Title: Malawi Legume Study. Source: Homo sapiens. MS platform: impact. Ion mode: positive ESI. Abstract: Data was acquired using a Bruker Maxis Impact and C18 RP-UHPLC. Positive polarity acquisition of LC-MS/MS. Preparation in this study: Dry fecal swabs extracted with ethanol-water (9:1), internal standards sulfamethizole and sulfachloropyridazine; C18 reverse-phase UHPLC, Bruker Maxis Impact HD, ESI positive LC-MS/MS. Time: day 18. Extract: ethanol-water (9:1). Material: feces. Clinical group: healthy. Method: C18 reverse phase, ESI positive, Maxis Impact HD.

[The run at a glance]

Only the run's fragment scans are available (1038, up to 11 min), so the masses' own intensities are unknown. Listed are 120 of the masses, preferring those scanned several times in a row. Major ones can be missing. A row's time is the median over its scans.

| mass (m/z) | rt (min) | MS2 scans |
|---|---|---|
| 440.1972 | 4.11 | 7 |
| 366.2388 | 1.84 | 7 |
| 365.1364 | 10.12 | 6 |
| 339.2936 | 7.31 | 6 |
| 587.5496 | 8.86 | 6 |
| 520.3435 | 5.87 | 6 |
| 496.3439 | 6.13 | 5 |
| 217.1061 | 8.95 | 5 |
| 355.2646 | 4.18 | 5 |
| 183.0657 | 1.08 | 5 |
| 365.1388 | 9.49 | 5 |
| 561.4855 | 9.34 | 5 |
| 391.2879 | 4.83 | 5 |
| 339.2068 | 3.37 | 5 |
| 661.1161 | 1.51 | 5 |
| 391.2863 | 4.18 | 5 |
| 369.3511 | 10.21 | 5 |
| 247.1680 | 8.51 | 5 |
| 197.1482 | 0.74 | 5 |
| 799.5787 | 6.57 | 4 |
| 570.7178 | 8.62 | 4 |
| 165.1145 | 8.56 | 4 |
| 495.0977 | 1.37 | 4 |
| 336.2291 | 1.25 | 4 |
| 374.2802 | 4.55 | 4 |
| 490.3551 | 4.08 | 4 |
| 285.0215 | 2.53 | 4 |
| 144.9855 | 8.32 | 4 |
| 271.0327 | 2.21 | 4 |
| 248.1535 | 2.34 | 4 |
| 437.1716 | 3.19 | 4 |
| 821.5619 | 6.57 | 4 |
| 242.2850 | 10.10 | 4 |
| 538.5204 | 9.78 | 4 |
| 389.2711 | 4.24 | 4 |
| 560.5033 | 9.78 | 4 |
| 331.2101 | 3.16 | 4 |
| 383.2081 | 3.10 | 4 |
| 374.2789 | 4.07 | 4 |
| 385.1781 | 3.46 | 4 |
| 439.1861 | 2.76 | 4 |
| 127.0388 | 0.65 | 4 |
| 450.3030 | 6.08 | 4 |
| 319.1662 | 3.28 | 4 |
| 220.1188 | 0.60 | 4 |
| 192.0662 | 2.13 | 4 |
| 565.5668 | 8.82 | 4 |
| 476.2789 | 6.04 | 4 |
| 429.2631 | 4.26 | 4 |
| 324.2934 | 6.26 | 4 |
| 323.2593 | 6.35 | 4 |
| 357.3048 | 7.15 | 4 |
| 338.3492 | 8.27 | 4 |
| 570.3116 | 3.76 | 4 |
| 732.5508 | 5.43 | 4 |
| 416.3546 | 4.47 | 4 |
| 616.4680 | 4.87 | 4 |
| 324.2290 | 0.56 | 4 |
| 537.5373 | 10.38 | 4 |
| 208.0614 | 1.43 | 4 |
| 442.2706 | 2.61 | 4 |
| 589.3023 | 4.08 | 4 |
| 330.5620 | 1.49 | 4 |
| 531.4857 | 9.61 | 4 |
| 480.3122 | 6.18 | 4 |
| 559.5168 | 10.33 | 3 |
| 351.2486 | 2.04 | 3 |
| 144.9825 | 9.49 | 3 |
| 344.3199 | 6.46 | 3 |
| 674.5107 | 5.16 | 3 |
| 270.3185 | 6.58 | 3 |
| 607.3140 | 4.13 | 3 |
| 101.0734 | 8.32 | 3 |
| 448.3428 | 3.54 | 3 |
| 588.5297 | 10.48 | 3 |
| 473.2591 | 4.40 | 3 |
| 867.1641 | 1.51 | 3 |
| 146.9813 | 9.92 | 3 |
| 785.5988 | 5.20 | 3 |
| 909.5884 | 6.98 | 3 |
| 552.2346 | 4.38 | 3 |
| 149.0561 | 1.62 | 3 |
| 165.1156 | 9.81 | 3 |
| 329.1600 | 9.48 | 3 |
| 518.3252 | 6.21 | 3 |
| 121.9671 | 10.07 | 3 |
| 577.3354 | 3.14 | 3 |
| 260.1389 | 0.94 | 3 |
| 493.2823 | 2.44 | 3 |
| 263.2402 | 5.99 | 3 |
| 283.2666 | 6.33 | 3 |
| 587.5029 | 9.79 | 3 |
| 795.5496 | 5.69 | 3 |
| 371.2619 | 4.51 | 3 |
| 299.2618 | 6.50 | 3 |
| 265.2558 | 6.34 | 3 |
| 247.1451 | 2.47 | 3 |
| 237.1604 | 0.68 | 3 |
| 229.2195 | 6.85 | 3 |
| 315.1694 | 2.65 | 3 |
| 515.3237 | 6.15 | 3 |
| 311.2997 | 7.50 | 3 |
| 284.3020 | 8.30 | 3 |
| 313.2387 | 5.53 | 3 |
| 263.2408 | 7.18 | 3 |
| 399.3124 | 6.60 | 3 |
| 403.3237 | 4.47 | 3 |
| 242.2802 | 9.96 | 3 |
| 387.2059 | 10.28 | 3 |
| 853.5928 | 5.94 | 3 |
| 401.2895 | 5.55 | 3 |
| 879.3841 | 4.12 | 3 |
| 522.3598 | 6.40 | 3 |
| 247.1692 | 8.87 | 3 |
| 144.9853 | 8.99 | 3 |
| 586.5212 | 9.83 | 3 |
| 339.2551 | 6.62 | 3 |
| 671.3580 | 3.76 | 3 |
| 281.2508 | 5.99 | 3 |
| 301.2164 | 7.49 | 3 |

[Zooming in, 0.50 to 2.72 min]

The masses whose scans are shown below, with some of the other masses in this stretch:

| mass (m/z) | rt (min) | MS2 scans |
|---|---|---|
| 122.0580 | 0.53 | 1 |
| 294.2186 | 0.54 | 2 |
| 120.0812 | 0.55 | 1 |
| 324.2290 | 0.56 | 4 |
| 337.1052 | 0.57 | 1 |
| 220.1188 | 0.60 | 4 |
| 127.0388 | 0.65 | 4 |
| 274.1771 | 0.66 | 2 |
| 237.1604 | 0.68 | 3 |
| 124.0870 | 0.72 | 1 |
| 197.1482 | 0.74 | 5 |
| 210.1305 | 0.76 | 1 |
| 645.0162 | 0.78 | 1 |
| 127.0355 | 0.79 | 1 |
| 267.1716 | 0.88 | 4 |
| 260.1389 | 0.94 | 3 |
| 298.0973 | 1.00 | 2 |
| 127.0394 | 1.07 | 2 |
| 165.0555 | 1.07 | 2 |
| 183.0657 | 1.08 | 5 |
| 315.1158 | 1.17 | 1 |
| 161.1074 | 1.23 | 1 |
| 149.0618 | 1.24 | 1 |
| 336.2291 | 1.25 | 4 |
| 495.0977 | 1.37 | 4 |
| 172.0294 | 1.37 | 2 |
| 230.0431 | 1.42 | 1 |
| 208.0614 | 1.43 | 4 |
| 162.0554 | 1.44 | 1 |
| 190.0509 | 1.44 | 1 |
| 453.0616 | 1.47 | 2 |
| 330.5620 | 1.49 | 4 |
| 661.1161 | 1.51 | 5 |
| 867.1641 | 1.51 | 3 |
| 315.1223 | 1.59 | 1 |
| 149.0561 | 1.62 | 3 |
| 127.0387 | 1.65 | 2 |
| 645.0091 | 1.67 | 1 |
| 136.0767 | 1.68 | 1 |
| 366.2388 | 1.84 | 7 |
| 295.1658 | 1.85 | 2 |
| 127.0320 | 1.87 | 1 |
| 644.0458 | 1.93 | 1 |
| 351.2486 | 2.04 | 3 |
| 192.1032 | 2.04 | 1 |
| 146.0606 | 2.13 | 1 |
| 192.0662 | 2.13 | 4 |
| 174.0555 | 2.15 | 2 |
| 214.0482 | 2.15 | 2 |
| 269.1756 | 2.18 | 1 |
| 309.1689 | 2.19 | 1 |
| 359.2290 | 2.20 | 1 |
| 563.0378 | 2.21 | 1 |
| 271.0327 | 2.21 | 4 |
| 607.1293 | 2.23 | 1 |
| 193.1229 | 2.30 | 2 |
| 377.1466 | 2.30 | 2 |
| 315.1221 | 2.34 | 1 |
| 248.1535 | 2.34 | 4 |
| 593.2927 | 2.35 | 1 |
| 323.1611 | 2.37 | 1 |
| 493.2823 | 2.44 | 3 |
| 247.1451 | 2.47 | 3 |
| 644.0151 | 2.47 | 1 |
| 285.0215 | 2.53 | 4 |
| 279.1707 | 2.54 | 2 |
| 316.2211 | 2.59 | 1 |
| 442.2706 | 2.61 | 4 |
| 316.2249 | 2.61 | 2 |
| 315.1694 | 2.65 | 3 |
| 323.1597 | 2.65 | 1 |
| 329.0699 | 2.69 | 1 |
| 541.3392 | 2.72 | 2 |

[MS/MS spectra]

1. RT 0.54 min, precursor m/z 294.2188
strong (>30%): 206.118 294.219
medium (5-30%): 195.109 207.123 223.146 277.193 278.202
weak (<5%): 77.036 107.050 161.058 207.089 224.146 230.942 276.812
Likely formula C16H27N3O2 ([M+H]+, ion C16H28N3O2+). A better scan would help confirm this.
Peak formulas, by exact mass:
  m/z 294.219 C16H28N3O2+ (precursor)
  m/z 277.193 C16H25N2O2+ (loss of NH3)
  m/z 223.146 C12H19N2O2+ (loss of C4H9N)
  m/z 206.118 C12H16NO2+ (loss of C4H12N2)
  m/z 107.050 C7H7O+ (loss of C9H21N3O)
Possible structures for C16H27N3O2 [M+H]+ (probability):
  NCCCCNCCCNC(=O)CCc1ccc(O)cc1 (in silico), p=0.14
  NCCCNCCCCNC(=O)CCc1ccc(O)cc1 (in silico), p=0.04
  not listed, p=0.82

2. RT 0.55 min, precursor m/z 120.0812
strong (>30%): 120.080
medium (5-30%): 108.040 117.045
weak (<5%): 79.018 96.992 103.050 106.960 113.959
Ion formula probably C8H10N+. A better scan would help confirm this.

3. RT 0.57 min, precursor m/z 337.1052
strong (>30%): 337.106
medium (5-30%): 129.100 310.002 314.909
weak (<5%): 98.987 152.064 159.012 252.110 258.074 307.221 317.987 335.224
Ion formula probably C18H18NaO5+. Another ion of the same compound would help confirm this.

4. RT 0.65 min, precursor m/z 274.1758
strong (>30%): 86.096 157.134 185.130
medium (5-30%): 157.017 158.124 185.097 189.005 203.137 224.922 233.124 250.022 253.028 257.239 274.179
Likely formula C12H23N3O4 ([M+H]+, ion C12H24N3O4+).
Peak formulas, by exact mass:
  m/z 274.179 C12H24N3O4+ (precursor)
  m/z 185.130 C9H17N2O2+ (loss of C3H7NO2)
  m/z 157.134 C8H17N2O+ (loss of C4H7NO3)
  m/z 86.096 C5H12N+ (loss of C7H12N2O4)
Possible structures for C12H23N3O4 [M+H]+ (probability):
  Ala-Leu-Ala, CC(C)CC(NC(=O)C(C)N)C(=O)NC(C)C(=O)O, p=0.28
  Leu-Ala-Ala, CC(C)CC(N)C(=O)NC(C)C(=O)NC(C)C(=O)O, p=0.10
  Ile-Ala-Ala, CCC(C)C(N)C(=O)NC(C)C(=O)NC(C)C(=O)O, p=0.09
  Ala-Ile-Ala, CCC(C)C(NC(=O)C(C)N)C(=O)NC(C)C(=O)O, p=0.08
  not listed, p=0.45

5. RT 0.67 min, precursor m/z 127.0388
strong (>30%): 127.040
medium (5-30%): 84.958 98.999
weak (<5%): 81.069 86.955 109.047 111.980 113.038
No formula scored well. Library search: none.

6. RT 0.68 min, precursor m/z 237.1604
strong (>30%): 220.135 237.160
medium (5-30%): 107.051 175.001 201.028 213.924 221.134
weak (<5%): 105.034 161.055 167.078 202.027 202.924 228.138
Likely formula C13H20N2O2 ([M+H]+, ion C13H21N2O2+).
Peak formulas, by exact mass:
  m/z 237.160 C13H21N2O2+ (precursor)
  m/z 220.135 C13H18NO2+ (loss of NH3)
  m/z 105.034 C7H5O+ (loss of C6H16N2O)
Possible structures for C13H20N2O2 [M+H]+ (probability):
  N-(4-aminobutyl)-3-(4-hydroxyphenyl)propanimidic acid, NCCCCNC(=O)CCc1ccc(O)cc1, p=0.18
  not listed, p=0.82

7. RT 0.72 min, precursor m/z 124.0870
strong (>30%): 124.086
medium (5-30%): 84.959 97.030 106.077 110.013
Likely formula C6H9N3 ([M+H]+, ion C6H10N3+).

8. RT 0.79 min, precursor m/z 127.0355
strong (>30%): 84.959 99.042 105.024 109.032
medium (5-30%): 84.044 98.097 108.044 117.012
Reads as inorganic or metal-containing ion. A better scan would help confirm this.

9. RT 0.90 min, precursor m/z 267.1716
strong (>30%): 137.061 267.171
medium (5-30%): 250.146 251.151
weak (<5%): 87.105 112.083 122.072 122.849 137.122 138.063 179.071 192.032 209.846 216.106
Ion formula probably C14H23N2O3+.
Peak formulas, by exact mass:
  m/z 267.171 C14H23N2O3+ (precursor)
  m/z 179.071 C10H11O3+ (loss of C4H12N2)
  m/z 137.061 C8H9O2+ (loss of C6H14N2O)
Possible structures for C14H22N2O3 [M+H]+ (probability):
  COc1cc(CCC(=O)NCCCCN)ccc1O, p=0.20
  not listed, p=0.80

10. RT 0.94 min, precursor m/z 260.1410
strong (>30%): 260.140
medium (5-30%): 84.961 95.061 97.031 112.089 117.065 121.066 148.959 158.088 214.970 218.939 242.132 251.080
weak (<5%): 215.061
Ion formula probably C14H18N3O2+. A better scan would help confirm this.

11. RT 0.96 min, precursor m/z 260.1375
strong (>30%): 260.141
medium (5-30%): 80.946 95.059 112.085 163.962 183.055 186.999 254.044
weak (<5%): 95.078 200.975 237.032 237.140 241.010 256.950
Ion formula probably C14H18N3O2+. A better scan would help confirm this.

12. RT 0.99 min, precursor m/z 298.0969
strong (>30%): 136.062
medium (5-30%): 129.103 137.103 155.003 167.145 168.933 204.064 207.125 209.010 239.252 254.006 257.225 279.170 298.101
[M+H]+ of C11H15N5O3S; best candidate, uncertain: 5'-methylthioadenosine, CSCC1OC(n2cnc3c(N)ncnc32)C(O)C1O. Class: 5'-deoxyribonucleosides.
Peak formulas, by exact mass:
  m/z 207.125 C10H15N4O+ (loss of CHNO2S)
  m/z 136.062 C5H6N5+ (loss of C6H10O3S)
  m/z 129.103 C6H13N2O+ (loss of C5H3N3O2S)
Possible structures for C11H15N5O3S [M+H]+ (probability):
  5'-methylthioadenosine, CSCC1OC(n2cnc3c(N)ncnc32)C(O)C1O, p=0.58
  not listed, p=0.42

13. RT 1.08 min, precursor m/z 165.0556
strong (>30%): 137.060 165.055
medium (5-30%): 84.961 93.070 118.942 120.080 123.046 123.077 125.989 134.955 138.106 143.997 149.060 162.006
Losses from the precursor: CO to 137.060. Low-mass fragments fit 93.070 C7H9+. No formula scored well. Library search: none.

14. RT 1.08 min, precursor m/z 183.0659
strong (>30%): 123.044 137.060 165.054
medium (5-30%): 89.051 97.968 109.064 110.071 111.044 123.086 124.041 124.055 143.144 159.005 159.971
Likely formula C9H10O4 ([M+H]+, ion C9H11O4+). A better scan would help confirm this.
Peak formulas, by exact mass:
  m/z 165.054 C9H9O3+ (loss of H2O)
  m/z 137.060 C8H9O2+ (loss of CH2O2)
  m/z 123.044 C7H7O2+ (loss of C2H4O2)
  m/z 111.044 C6H7O2+ (loss of C3H4O2)
  m/z 109.064 C7H9O+ (loss of C2H2O3)

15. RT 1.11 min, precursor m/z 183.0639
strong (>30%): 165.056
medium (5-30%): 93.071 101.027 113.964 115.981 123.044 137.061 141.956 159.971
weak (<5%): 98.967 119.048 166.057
Ion formula C9H11O4+; adduct and structure open. A better scan would help confirm this.

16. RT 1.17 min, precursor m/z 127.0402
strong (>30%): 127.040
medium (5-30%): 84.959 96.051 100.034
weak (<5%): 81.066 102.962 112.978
Ion formula probably C6H7O3+. A better scan would help confirm this.

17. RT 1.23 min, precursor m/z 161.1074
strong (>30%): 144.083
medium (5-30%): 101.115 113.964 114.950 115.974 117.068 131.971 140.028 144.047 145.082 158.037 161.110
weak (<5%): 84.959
Ion formula probably C10H13N2+. A better scan would help confirm this.

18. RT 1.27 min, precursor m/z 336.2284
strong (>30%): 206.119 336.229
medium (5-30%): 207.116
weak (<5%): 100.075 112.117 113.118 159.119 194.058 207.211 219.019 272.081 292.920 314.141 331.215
Likely formula C18H29N3O3 ([M+H]+, ion C18H30N3O3+). Class: Phenols. A better scan would help confirm this.
Peak formulas, by exact mass:
  m/z 336.229 C18H30N3O3+ (precursor)
  m/z 207.211 C15H27+ (loss of C3H3N3O3)
  m/z 207.116 C16H15+
  m/z 206.119 C12H16NO2+ (loss of C6H14N2O)
  m/z 194.058 C8H8N3O3+ (loss of C10H22)
  m/z 100.075 C5H10NO+
Possible structures for C18H29N3O3 [M+H]+ (probability):
  CC(=O)NCCCCNCCCNC(=O)CCc1ccc(O)cc1 (in silico), p=0.18
  not listed, p=0.82

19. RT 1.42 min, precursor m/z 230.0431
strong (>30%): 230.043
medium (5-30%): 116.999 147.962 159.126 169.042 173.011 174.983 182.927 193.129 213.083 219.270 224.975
Ion formula C10H9NNaO4+; adduct and structure open. Another ion of the same compound would help confirm this.

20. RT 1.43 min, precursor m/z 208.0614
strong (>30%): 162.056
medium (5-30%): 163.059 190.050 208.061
Ion formula C10H10NO4+; adduct and structure open.
Peak formulas, by exact mass:
  m/z 208.061 C10H10NO4+ (precursor)
  m/z 190.050 C10H8NO3+ (loss of H2O)
  m/z 162.056 C9H8NO2+ (loss of CH2O2)

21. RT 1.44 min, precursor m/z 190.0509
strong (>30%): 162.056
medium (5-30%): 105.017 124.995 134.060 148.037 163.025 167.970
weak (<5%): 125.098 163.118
Likely formula C10H7NO3 ([M+H]+, ion C10H8NO3+).
Peak formulas, by exact mass:
  m/z 162.056 C9H8NO2+ (loss of CO)
  m/z 134.060 C8H8NO+ (loss of C2O2)
Possible structures for C10H7NO3 [M+H]+ (probability):
  Kynurenic acid, O=C(O)c1cc(=O)c2ccccc2[nH]1, p=0.46
  not listed, p=0.54

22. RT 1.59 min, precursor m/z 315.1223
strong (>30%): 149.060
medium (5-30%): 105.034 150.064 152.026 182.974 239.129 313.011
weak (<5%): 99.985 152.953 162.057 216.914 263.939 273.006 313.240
Ion formula probably C18H19O5+. A better scan would help confirm this.
Peak formulas, by exact mass:
  m/z 149.060 C9H9O2+ (loss of C9H10O3)
  m/z 105.034 C7H5O+

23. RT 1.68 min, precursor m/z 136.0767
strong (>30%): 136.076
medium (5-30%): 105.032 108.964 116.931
Ion formula probably C8H10NO+. A better scan would help confirm this.

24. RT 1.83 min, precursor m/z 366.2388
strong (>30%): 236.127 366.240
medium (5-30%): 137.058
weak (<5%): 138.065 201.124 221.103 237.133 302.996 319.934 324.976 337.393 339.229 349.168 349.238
Likely formula C19H31N3O4 ([M+H]+, ion C19H32N3O4+). A better scan would help confirm this.
Peak formulas, by exact mass:
  m/z 366.240 C19H32N3O4+ (precursor)
  m/z 339.229 C18H31N2O4+ (loss of HCN)
  m/z 236.127 C13H18NO3+ (loss of C6H14N2O)
  m/z 201.124 C9H17N2O3+ (loss of C10H15NO)
Possible structures for C19H31N3O4 [M+H]+ (probability):
  COc1cc(CCC(=O)NCCCNCCCCNC(C)=O)ccc1O (in silico), p=0.18
  not listed, p=0.82

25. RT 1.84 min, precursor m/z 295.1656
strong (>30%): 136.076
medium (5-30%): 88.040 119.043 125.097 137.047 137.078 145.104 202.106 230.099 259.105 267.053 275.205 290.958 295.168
Likely formula C15H22N2O4 ([M+H]+, ion C15H23N2O4+). Class: Carboxylic acids and derivatives.
Peak formulas, by exact mass:
  m/z 295.168 C15H23N2O4+ (precursor)
  m/z 202.106 C9H16NO4+ (loss of C6H7N)
  m/z 136.076 C8H10NO+ (loss of C7H13NO3)
  m/z 125.097 C8H13O+ (loss of C7H10N2O3)
  m/z 88.040 C3H6NO2+

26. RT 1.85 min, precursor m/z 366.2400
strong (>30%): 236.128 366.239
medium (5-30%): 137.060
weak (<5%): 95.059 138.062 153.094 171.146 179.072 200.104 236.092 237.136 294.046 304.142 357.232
Likely formula C19H31N3O4 ([M+H]+, ion C19H32N3O4+). Class: Phenols.
Peak formulas, by exact mass:
  m/z 366.239 C19H32N3O4+ (precursor)
  m/z 236.128 C13H18NO3+ (loss of C6H14N2O)
  m/z 236.092 C12H14NO4+ (loss of C7H18N2)
  m/z 179.072 C10H11O3+ (loss of C9H21N3O)
  m/z 137.060 C8H9O2+
Possible structures for C19H31N3O4 [M+H]+ (probability):
  COc1cc(CCC(=O)NCCCNCCCCNC(C)=O)ccc1O (in silico), p=0.20
  not listed, p=0.80

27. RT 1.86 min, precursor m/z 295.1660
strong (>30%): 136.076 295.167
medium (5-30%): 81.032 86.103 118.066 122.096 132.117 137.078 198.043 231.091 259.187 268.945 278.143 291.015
[M+H]+ of C15H22N2O4; a weak lead is H-Tyr-Leu-OH, CC(C)CC(NC(=O)C(N)Cc1ccc(O)cc1)C(=O)O or something close to it. Class: Carboxylic acids and derivatives.
Peak formulas, by exact mass:
  m/z 295.167 C15H23N2O4+ (precursor)
  m/z 136.076 C8H10NO+ (loss of C7H13NO3)
  m/z 122.096 C8H12N+ (loss of C7H11NO4)
  m/z 118.066 C8H8N+ (loss of C7H15NO4)
Possible structures for C15H22N2O4 [M+H]+ (probability):
  H-Tyr-Leu-OH, CC(C)CC(NC(=O)C(N)Cc1ccc(O)cc1)C(=O)O, p=0.15
  not listed, p=0.85

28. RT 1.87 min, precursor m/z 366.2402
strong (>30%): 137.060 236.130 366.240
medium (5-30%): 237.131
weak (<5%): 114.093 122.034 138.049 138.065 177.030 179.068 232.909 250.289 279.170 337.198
Likely formula C19H31N3O4 ([M+H]+, ion C19H32N3O4+). Class: Phenols.
Peak formulas, by exact mass:
  m/z 366.240 C19H32N3O4+ (precursor)
  m/z 279.170 C15H23N2O3+ (loss of C4H9NO)
  m/z 236.130 C13H18NO3+ (loss of C6H14N2O)
  m/z 177.030 C8H5N2O3+
  m/z 137.060 C8H9O2+
Possible structures for C19H31N3O4 [M+H]+ (probability):
  COc1cc(CCC(=O)NCCCNCCCCNC(C)=O)ccc1O (in silico), p=0.20
  not listed, p=0.80

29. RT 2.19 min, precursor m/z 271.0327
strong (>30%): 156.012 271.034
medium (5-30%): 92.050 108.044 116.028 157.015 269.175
C9H10N4O2S2, seen as [M+H]+. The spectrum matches sulfamethizole, Cc1nnc(NS(=O)(=O)c2ccc(N)cc2)s1 (MSI level 2). (Benzenoids > Benzene and substituted derivatives).
Peak formulas, by exact mass:
  m/z 271.034 C9H11N4O2S2+ (precursor)
  m/z 156.012 C6H6NO2S+ from *S(=O)(=O)c1ccc(N)cc1
  m/z 116.028 C3H6N3S+ (loss of C6H5NO2S)
  m/z 108.044 C6H6NO+ (loss of C3H5N3OS2)
  m/z 92.050 C6H6N+ from *c1ccc(N)cc1

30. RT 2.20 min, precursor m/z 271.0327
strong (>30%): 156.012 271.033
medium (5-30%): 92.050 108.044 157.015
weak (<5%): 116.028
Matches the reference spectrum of sulfamethizole. Formula C9H10N4O2S2, ion [M+H]+, structure Cc1nnc(NS(=O)(=O)c2ccc(N)cc2)s1.
Peak formulas, by exact mass:
  m/z 271.033 C9H11N4O2S2+ (precursor)
  m/z 156.012 C6H6NO2S+ from *S(=O)(=O)c1ccc(N)cc1
  m/z 116.028 C3H6N3S+ (loss of C6H5NO2S)
  m/z 108.044 C6H6NO+ (loss of C3H5N3OS2)
  m/z 92.050 C6H6N+ from *c1ccc(N)cc1

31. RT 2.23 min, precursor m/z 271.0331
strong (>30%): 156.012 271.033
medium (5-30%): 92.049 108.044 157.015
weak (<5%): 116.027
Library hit: sulfamethizole; C9H10N4O2S2; [M+H]+; Cc1nnc(NS(=O)(=O)c2ccc(N)cc2)s1.
Peak formulas, by exact mass:
  m/z 271.033 C9H11N4O2S2+ (precursor)
  m/z 156.012 C6H6NO2S+ from *S(=O)(=O)c1ccc(N)cc1
  m/z 116.027 C3H6N3S+ (loss of C6H5NO2S)
  m/z 108.044 C6H6NO+ (loss of C3H5N3OS2)
  m/z 92.049 C6H6N+ from *c1ccc(N)cc1

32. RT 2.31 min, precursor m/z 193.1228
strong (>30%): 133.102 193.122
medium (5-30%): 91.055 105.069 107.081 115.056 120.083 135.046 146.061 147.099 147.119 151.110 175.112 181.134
Likely formula C12H16O2 ([M+H]+, ion C12H17O2+).
Peak formulas, by exact mass:
  m/z 193.122 C12H17O2+ (precursor)
  m/z 175.112 C12H15O+ (loss of H2O)
  m/z 133.102 C10H13+ (loss of C2H4O2)
  m/z 115.056 C9H7+
  m/z 105.069 C8H9+ (loss of C4H8O2)
  m/z 91.055 C7H7+ (loss of C5H10O2)
Possible structures (probability):
  Dimethylbenzylcarbinyl acetate, CC(=O)OC(C)(C)Cc1ccccc1 as [M+H]+, p=0.11
  Jasmonic acid, CCC=CCC1C(=O)CCC1CC(=O)O as [M+H-H2O]+, p=0.05
  not listed, p=0.84

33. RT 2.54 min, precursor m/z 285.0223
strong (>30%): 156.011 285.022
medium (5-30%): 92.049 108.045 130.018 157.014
C10H9ClN4O2S, [M+H]+: Sulfachloropyridazine or an isomer (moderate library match). N(c1ccc(Cl)nn1)S(=O)(=O)c1ccc(N)cc1 Ambiguous: Sulfaclozine (Nc1ccc(S(=O)(=O)Nc2cncc(Cl)n2)cc1) fits too. (Benzene and substituted derivatives).
Peak formulas, by exact mass:
  m/z 285.022 C10H10ClN4O2S+ (precursor)
  m/z 156.011 C6H6NO2S+ (loss of C4H4ClN3)
  m/z 130.018 C4H5ClN3+ (loss of C6H5NO2S)
  m/z 108.045 C6H6NO+ (loss of C4H4ClN3OS)
  m/z 92.049 C6H6N+ (loss of C4H4ClN3O2S)

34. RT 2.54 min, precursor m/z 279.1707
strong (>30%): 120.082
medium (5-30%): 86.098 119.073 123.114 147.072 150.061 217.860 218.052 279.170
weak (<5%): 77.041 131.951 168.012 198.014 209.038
Likely formula C15H22N2O3 ([M+H]+, ion C15H23N2O3+). Class: Carboxylic acids and derivatives.
Peak formulas, by exact mass:
  m/z 279.170 C15H23N2O3+ (precursor)
  m/z 120.082 C8H10N+ (loss of C7H13NO3)
  m/z 86.098 C5H12N+ (loss of C10H11NO3)

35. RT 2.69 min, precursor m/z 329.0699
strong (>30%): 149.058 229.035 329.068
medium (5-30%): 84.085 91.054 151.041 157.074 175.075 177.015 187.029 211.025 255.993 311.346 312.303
Low-mass fragments fit 91.054 C7H7+. Often a marker: 91.054 (benzyl or tropylium); isomers are possible. No formula scored well. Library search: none.

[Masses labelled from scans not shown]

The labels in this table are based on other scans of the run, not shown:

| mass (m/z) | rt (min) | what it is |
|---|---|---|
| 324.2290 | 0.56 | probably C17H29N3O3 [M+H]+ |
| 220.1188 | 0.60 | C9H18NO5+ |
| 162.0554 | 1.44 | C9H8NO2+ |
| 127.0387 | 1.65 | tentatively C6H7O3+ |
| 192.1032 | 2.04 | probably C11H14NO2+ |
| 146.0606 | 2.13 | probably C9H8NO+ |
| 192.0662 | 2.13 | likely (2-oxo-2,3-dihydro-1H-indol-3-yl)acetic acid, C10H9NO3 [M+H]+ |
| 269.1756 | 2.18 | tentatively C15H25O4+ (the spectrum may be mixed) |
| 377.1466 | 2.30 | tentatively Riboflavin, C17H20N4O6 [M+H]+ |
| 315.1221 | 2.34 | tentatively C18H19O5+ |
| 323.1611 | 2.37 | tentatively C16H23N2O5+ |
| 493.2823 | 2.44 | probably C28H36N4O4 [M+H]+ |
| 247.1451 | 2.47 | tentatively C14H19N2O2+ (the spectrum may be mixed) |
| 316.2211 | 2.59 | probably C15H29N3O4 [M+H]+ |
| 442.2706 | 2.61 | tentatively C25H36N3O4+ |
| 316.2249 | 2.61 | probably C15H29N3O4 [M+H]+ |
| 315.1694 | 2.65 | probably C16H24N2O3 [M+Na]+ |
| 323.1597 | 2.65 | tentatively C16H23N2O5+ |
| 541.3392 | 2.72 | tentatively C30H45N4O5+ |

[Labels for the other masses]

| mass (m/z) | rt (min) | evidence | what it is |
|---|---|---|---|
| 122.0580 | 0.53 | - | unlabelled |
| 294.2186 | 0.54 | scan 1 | probably C16H27N3O2 [M+H]+ |
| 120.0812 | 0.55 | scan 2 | tentatively C8H10N+ |
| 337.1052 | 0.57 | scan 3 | tentatively C18H18NaO5+ |
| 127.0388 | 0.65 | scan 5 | unlabelled |
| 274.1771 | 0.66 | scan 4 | probably C12H23N3O4 [M+H]+ |
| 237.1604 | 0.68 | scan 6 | probably C13H20N2O2 [M+H]+ |
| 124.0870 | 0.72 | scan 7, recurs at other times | probably C6H9N3 [M+H]+ (perhaps background, or a peak's tail) |
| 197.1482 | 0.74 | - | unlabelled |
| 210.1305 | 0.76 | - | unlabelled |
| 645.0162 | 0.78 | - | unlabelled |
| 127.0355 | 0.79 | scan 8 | probably an inorganic or metal-containing ion |
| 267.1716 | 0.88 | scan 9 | tentatively C14H23N2O3+ |
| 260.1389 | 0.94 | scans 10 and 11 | tentatively C14H18N3O2+ |
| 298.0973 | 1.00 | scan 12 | tentatively 5'-methylthioadenosine, C11H15N5O3S [M+H]+ |
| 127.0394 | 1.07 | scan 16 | tentatively C6H7O3+ |
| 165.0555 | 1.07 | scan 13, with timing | probably [M+H-H2O]+ of the molecule that gives 183.0657 (C9H10O4) |
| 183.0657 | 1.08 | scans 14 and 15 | probably C9H10O4 [M+H]+ |
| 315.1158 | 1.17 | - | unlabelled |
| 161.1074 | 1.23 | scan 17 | tentatively C10H13N2+ |
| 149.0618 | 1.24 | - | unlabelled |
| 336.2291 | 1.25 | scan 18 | probably C18H29N3O3 [M+H]+ |
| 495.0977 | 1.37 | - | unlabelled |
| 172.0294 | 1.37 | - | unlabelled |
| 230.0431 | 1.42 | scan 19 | probably C10H9NNaO4+ |
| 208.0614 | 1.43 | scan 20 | C10H10NO4+ |
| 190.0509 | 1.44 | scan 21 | probably C10H7NO3 [M+H]+ |
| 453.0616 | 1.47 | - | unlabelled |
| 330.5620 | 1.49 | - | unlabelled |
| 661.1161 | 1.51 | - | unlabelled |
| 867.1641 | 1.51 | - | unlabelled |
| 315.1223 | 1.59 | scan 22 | tentatively C18H19O5+ |
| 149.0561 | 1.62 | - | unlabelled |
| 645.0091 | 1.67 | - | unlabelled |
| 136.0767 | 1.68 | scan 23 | tentatively C8H10NO+ |
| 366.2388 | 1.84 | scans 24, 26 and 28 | probably C19H31N3O4 [M+H]+ |
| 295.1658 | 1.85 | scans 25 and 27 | tentatively H-Tyr-Leu-OH or an isomer, C15H22N2O4 [M+H]+ |
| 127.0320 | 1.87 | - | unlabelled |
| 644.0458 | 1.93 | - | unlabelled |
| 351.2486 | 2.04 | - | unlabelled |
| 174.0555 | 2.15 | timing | probably [M+H-H2O]+ of the molecule that gives 192.0662 (likely (2-oxo-2,3-dihydro-1H-indol-3-yl)acetic acid) |
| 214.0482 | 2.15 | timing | probably [M+Na]+ of the molecule that gives 192.0662 (likely (2-oxo-2,3-dihydro-1H-indol-3-yl)acetic acid) |
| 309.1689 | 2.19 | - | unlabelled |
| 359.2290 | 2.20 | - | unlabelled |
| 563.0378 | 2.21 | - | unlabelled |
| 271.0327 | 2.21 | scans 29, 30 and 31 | putatively sulfamethizole, C9H10N4O2S2 [M+H]+, often an added standard |
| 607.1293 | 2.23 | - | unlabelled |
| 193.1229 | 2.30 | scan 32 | probably C12H16O2 [M+H]+ |
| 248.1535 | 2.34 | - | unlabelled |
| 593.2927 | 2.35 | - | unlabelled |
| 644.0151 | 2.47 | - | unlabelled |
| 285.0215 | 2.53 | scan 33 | tentatively Sulfachloropyridazine or an isomer, C10H9ClN4O2S [M+H]+, often an added standard |
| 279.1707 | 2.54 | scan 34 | probably C15H22N2O3 [M+H]+ |
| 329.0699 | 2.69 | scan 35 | unlabelled |

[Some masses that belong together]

- At 1.08 min, 2 masses probably come from one molecule, C9H10O4: 183.0657 [M+H]+ and 165.0555 [M+H-H2O]+.
- At 2.13 min, 3 masses probably come from one molecule, likely (2-oxo-2,3-dihydro-1H-indol-3-yl)acetic acid (C10H9NO3): 192.0662 [M+H]+, 214.0482 [M+Na]+ and 174.0555 [M+H-H2O]+.